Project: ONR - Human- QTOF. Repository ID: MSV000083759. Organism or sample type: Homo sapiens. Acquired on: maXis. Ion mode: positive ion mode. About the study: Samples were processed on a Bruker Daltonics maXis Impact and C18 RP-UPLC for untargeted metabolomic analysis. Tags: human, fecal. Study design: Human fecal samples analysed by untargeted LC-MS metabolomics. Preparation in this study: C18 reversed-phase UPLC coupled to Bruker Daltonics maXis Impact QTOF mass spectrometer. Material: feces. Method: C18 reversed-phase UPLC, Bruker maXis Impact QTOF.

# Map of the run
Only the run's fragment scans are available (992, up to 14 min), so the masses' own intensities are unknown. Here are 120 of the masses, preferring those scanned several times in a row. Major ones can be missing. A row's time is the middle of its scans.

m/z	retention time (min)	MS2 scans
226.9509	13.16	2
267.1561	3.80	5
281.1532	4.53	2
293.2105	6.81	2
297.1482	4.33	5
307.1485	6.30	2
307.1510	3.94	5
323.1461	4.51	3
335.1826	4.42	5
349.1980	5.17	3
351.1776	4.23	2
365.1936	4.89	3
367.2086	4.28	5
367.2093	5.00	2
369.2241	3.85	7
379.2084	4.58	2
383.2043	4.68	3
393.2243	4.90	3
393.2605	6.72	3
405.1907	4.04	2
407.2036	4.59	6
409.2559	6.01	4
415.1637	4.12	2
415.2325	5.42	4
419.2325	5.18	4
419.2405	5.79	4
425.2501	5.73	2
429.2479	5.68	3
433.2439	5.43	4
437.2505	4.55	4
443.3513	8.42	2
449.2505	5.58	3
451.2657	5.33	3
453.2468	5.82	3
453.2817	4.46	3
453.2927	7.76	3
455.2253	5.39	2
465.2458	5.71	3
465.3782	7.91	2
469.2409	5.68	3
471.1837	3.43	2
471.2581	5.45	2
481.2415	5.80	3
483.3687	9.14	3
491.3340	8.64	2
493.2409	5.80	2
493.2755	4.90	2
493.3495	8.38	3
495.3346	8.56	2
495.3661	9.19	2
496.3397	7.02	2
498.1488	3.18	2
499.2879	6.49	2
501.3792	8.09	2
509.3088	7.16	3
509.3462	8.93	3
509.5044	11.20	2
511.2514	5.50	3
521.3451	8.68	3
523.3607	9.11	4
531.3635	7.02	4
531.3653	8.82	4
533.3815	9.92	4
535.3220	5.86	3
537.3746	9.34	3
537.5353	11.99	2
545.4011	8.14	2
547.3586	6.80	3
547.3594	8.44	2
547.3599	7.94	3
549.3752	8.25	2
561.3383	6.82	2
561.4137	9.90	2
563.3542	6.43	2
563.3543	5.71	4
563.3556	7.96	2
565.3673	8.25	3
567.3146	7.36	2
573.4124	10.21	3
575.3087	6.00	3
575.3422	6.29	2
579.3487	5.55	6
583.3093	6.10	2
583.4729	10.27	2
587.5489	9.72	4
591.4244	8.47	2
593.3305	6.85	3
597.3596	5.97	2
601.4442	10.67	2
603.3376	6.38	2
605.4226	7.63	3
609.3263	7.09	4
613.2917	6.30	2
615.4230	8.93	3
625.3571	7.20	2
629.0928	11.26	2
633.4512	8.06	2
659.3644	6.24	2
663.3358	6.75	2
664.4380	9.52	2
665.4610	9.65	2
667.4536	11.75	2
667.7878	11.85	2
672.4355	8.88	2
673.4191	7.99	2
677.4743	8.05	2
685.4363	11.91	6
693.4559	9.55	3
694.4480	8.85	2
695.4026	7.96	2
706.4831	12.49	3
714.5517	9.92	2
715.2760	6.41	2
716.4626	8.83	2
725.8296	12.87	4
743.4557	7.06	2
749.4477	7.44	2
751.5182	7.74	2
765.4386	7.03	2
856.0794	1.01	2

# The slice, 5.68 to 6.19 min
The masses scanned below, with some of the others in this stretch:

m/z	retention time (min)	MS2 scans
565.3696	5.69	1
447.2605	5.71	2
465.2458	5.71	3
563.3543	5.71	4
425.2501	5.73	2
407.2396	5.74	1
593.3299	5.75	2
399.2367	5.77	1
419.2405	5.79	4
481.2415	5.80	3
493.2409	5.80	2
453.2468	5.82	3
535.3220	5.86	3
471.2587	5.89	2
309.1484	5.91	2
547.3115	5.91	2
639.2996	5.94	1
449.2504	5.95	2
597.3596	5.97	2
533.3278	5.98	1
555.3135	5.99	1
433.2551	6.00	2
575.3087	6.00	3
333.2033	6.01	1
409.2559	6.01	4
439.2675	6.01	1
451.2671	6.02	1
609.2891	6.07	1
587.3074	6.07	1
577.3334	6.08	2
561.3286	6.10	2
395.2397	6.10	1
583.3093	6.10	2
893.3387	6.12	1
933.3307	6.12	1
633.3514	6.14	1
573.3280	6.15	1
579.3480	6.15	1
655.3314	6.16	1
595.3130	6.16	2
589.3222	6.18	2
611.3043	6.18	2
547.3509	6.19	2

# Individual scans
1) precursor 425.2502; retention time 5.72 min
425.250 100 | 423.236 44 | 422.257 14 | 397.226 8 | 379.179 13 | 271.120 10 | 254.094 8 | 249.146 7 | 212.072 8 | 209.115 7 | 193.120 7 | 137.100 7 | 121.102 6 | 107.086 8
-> Low-mass fragments fit 121.102 C9H13+, 107.086 C8H11+.

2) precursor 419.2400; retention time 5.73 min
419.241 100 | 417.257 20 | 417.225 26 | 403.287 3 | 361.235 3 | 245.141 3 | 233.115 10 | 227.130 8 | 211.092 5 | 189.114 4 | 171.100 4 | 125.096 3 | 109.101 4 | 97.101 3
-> Ion formula probably C22H36NaO6+. A better scan would help confirm this.

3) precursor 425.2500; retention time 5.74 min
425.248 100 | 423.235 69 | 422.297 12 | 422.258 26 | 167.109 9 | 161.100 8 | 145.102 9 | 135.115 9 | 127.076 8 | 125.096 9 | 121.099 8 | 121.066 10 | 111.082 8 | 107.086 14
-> Low-mass fragments fit 127.076 C7H11O2+, 125.096 C8H13O+.

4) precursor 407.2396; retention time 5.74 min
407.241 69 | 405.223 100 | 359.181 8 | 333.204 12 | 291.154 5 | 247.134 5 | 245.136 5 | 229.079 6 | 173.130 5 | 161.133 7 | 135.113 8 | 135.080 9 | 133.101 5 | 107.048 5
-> Ion formula probably C21H36NaO6+.

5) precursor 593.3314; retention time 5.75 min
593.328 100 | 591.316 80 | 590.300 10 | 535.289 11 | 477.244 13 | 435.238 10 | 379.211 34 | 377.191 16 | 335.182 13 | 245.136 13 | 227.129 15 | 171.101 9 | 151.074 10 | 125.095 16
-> Not annotated.

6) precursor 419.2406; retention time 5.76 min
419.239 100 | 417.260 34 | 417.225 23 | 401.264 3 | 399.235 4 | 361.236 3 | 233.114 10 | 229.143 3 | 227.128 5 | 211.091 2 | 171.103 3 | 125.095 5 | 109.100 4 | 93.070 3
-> Ion formula probably C22H36NaO6+. A better scan would help confirm this.

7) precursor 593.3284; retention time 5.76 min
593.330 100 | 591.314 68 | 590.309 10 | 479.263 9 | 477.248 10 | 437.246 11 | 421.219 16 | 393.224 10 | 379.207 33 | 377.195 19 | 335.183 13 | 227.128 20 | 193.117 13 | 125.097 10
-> Ion formula probably C30H50NaO10+. A better scan would help confirm this.

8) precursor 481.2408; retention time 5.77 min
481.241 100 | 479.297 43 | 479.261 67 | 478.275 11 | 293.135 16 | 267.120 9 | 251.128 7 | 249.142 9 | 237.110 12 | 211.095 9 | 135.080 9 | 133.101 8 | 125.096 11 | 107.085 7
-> Low-mass fragments fit 133.101 C10H13+, 125.096 C8H13O+, 107.085 C8H11+.

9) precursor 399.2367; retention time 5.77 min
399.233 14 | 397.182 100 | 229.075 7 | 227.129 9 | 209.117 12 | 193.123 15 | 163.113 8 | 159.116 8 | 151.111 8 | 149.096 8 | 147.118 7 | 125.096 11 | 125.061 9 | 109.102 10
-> Low-mass fragments fit 125.096 C8H13O+, 109.102 C8H13+.

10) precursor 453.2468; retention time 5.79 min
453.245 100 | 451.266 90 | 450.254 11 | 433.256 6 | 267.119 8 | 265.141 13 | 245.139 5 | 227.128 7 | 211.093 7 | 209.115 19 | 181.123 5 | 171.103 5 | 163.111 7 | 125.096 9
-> Ion formula probably C24H37O8+. Another ion of the same compound would help confirm this. Much of the strong signal is not assigned to this ion.

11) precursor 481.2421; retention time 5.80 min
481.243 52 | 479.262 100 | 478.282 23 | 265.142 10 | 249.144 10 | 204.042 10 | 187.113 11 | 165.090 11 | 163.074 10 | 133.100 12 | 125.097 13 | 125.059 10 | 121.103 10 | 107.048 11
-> Unassigned.

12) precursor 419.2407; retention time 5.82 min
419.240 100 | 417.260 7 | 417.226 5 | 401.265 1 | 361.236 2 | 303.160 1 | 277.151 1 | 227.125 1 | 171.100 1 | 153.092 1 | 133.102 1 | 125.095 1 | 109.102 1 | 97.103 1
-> Ion formula probably C22H36NaO6+. A better scan would help confirm this.

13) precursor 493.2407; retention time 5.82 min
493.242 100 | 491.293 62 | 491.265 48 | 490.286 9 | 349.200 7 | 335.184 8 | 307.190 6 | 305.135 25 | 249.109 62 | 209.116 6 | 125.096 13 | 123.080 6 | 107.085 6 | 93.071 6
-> Ion formula C24H38NaO9+; adduct and structure open. Another ion of the same compound would help confirm this.

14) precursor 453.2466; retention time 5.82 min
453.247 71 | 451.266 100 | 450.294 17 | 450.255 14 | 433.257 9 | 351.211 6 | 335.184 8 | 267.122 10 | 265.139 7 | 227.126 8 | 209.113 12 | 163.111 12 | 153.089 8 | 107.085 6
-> Ion formula probably C24H37O8+. Another ion of the same compound would help confirm this. Much of the strong signal is not assigned to this ion.

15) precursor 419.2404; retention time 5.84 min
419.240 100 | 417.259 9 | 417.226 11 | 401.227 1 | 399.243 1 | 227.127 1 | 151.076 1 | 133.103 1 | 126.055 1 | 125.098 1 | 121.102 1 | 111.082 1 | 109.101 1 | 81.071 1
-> Ion formula probably C22H36NaO6+.

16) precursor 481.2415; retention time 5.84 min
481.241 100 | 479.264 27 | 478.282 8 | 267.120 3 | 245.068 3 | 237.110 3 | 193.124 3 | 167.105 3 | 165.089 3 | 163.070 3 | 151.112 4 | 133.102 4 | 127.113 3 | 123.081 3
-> Low-mass fragments fit 151.112 C10H15O+, 133.102 C10H13+, 123.081 C8H11O+.

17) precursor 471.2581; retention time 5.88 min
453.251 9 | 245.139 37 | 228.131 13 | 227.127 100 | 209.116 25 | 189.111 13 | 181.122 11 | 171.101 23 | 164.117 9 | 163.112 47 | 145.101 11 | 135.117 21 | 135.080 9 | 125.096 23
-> Ion C24H39O9+, likely [M+H]+ of C24H38O9; structure open.
Peak assignments: 227.127 C12H19O4+ | 209.116 C12H17O3+ | 181.122 C11H17O2+ | 171.101 C9H15O3+ | 163.112 C11H15O+ | 145.101 C11H13+ | 135.117 C10H15+ | 135.080 C9H11O+ | 125.096 C8H13O+

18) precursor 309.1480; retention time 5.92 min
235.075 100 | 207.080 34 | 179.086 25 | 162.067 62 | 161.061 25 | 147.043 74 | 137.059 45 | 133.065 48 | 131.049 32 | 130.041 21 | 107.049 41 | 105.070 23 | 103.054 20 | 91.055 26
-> Ion formula probably C20H21O3+.
Peak assignments: 235.075 C16H11O2+ (loss of C4H10O) | 207.080 C15H11O+ (loss of C5H10O2) | 179.086 C14H11+ (loss of C6H10O3) | 162.067 C10H10O2+• | 137.059 C8H9O2+ (loss of C12H12O) | 133.065 C9H9O+ (loss of C11H12O2) | 131.049 C9H7O+ (loss of C11H14O2) | 130.041 C9H6O+• | 107.049 C7H7O+ | 105.070 C8H9+ | 103.054 C8H7+ | 91.055 C7H7+

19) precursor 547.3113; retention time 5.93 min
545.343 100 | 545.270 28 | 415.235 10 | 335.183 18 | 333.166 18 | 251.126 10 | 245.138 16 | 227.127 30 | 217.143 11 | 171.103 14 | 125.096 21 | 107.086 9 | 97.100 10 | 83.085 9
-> Low-mass fragments fit 125.096 C8H13O+, 107.086 C8H11+, 83.085 C6H11+.

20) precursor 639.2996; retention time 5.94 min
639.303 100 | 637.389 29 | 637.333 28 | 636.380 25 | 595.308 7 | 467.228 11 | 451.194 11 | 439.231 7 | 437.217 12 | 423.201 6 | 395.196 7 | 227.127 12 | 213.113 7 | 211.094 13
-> No confident match or formula.

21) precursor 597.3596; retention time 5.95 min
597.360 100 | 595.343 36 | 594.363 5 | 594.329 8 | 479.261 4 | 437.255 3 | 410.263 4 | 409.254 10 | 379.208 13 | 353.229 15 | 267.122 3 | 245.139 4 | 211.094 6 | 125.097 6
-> Unassigned.

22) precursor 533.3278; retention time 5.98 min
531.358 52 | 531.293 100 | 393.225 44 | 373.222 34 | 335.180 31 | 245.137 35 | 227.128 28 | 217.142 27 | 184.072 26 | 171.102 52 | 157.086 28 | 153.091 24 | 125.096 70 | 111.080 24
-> Low-mass fragments fit 171.102 C9H15O3+, 157.086 C8H13O3+, 125.096 C8H13O+, 111.080 C7H11O+.

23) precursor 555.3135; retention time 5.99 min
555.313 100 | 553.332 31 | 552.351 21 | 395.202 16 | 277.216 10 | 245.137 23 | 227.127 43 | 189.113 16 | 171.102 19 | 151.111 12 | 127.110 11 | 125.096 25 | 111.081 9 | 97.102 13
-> Low-mass fragments fit 125.096 C8H13O+.

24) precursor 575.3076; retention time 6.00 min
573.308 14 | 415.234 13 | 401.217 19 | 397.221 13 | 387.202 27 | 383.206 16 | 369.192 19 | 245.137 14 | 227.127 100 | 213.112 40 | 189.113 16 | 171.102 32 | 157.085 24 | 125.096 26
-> Ion formula probably C28H47O12+.
Peak assignments: 415.234 C21H35O8+ (loss of C7H12O4) | 401.217 C20H33O8+ (loss of C8H14O4) | 397.221 C21H33O7+ (loss of C7H14O5) | 387.202 C19H31O8+ (loss of C9H16O4) | 383.206 C20H31O7+ (loss of C8H16O5) | 369.192 C19H29O7+ | 227.127 C12H19O4+ | 213.112 C11H17O4+ | 189.113 C9H17O4+ | 171.102 C9H15O3+ | 157.085 C8H13O3+ | 125.096 C8H13O+

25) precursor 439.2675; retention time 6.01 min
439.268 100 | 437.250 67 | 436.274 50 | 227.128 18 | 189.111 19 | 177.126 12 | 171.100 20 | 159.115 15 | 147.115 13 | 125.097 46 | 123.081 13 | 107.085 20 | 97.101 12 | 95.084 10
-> Low-mass fragments fit 125.097 C8H13O+, 123.081 C8H11O+, 107.085 C8H11+, 97.101 C7H13+.

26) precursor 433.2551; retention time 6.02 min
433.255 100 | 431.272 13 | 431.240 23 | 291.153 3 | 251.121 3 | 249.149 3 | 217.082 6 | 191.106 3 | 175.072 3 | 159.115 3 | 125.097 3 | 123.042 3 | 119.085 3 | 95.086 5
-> Ion formula probably C23H38NaO6+.

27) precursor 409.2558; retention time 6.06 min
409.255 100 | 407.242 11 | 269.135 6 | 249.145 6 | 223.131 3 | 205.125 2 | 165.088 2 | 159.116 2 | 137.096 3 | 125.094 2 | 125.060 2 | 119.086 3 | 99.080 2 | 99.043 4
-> Ion formula probably C21H38NaO6+.
Peak assignments: 409.255 precursor | 269.135 C12H22NaO5+ (loss of C9H16O) | 223.131 C11H20NaO3+ (loss of C10H18O3) | 165.088 C8H14NaO2+ | 159.116 C12H15+ | 137.096 C9H13O+ | 125.094 C6H14NaO+ | 125.060 C7H9O2+ | 119.086 C9H11+ | 99.080 C6H11O+ | 99.043 C5H7O2+

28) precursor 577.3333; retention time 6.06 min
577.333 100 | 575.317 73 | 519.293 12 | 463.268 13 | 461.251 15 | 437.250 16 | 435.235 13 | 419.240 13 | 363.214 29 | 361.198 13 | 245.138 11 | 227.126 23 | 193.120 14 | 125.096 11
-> Low-mass fragments fit 125.096 C8H13O+.

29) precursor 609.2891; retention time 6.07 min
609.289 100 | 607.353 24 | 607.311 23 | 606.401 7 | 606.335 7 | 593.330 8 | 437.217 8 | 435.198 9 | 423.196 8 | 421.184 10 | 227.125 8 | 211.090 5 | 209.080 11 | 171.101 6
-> Low-mass fragments fit 171.101 C9H15O3+.

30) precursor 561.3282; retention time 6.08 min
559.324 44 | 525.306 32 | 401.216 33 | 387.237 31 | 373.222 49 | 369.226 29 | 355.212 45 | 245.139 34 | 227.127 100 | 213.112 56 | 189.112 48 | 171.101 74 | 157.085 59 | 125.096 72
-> Ion formula probably C28H49O11+.
Peak assignments: 525.306 C28H45O9+ (loss of 2 H2O) | 401.216 C20H33O8+ (loss of C8H16O3) | 387.237 C20H35O7+ (loss of C8H14O4) | 373.222 C19H33O7+ (loss of C9H16O4) | 369.226 C20H33O6+ (loss of C8H16O5) | 355.212 C19H31O6+ | 245.139 C12H21O5+ | 227.127 C12H19O4+ | 213.112 C11H17O4+ | 189.112 C9H17O4+ | 171.101 C9H15O3+ | 157.085 C8H13O3+ | 125.096 C8H13O+

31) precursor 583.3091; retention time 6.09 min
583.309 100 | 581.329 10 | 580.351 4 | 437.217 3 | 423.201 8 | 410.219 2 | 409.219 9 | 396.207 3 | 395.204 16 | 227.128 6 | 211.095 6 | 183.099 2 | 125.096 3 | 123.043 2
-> Ion formula probably C28H48NaO11+.
Peak assignments: 583.309 precursor | 409.219 C20H34NaO7+ (loss of C8H14O4) | 395.204 C19H32NaO7+ (loss of C9H16O4) | 227.128 C12H19O4+ | 211.095 C9H16NaO4+ | 183.099 C8H16NaO3+ | 125.096 C8H13O+

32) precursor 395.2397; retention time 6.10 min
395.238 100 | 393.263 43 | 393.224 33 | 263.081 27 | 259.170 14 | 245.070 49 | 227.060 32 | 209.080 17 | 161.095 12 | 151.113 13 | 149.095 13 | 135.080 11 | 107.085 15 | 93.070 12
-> Low-mass fragments fit 107.085 C8H11+, 93.070 C7H9+.

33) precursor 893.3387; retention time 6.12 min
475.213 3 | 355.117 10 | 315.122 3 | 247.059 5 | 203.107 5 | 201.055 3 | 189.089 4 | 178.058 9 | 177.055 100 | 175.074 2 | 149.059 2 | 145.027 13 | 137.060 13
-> Ion C50H53O15+, likely [M+H]+ of C50H52O15; structure open.
Peak assignments: 355.117 C20H19O6+ | 247.059 C13H11O5+ | 203.107 C13H15O2+ | 177.055 C10H9O3+ | 137.060 C8H9O2+

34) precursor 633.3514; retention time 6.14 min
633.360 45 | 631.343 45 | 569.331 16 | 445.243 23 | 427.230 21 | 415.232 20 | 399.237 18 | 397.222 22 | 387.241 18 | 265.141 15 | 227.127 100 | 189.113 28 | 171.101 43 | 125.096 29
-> Ion formula probably C31H53O13+.
Peak assignments: 569.331 C30H49O10+ (loss of CH2O2 + H2O) | 445.243 C22H37O9+ (loss of C9H16O4) | 415.232 C21H35O8+ | 399.237 C21H35O7+ | 397.222 C21H33O7+ | 227.127 C12H19O4+ | 171.101 C9H15O3+ | 125.096 C8H13O+

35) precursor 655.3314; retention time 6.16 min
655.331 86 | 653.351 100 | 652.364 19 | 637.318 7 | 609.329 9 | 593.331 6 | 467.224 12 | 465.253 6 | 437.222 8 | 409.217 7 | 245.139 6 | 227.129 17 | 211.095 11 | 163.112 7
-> Ion formula probably C31H52NaO13+.

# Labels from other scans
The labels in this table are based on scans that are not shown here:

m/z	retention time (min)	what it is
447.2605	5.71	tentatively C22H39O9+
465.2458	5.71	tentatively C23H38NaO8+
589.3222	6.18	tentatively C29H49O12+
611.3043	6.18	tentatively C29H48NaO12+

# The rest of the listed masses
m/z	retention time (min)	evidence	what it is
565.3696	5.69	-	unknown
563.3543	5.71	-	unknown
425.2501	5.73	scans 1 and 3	unknown
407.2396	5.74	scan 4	tentatively C21H36NaO6+
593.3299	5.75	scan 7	tentatively C30H50NaO10+
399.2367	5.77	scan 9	unknown
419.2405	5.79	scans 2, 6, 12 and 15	tentatively C22H36NaO6+
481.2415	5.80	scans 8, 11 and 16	unknown
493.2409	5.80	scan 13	probably C24H38NaO9+
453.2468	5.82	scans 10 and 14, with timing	probably [M+H-H2O]+ of the molecule that gives 471.2587 (C24H38O9)
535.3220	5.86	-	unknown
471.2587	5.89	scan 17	probably C24H38O9 [M+H]+
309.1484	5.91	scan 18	tentatively C20H21O3+
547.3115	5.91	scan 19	unknown
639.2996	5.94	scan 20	unknown
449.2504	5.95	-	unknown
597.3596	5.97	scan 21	unknown
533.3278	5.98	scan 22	unknown
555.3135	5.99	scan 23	unknown
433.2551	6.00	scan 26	tentatively C23H38NaO6+
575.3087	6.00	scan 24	tentatively C28H47O12+
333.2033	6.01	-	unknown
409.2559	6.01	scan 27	tentatively C21H38NaO6+
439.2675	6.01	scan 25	unknown
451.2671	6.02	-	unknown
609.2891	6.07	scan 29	unknown
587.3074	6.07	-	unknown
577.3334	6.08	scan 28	unknown
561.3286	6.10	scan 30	tentatively C28H49O11+
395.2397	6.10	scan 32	unknown
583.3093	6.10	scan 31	tentatively C28H48NaO11+
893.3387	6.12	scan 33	probably C50H52O15 [M+H]+
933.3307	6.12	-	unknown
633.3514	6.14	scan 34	tentatively C31H53O13+
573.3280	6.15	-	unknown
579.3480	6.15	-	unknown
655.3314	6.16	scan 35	tentatively C31H52NaO13+
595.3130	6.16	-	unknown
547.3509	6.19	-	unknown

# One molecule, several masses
- At 5.89 min, 2 masses probably come from one molecule, C24H38O9: 471.2587 [M+H]+ and 453.2468 [M+H-H2O]+.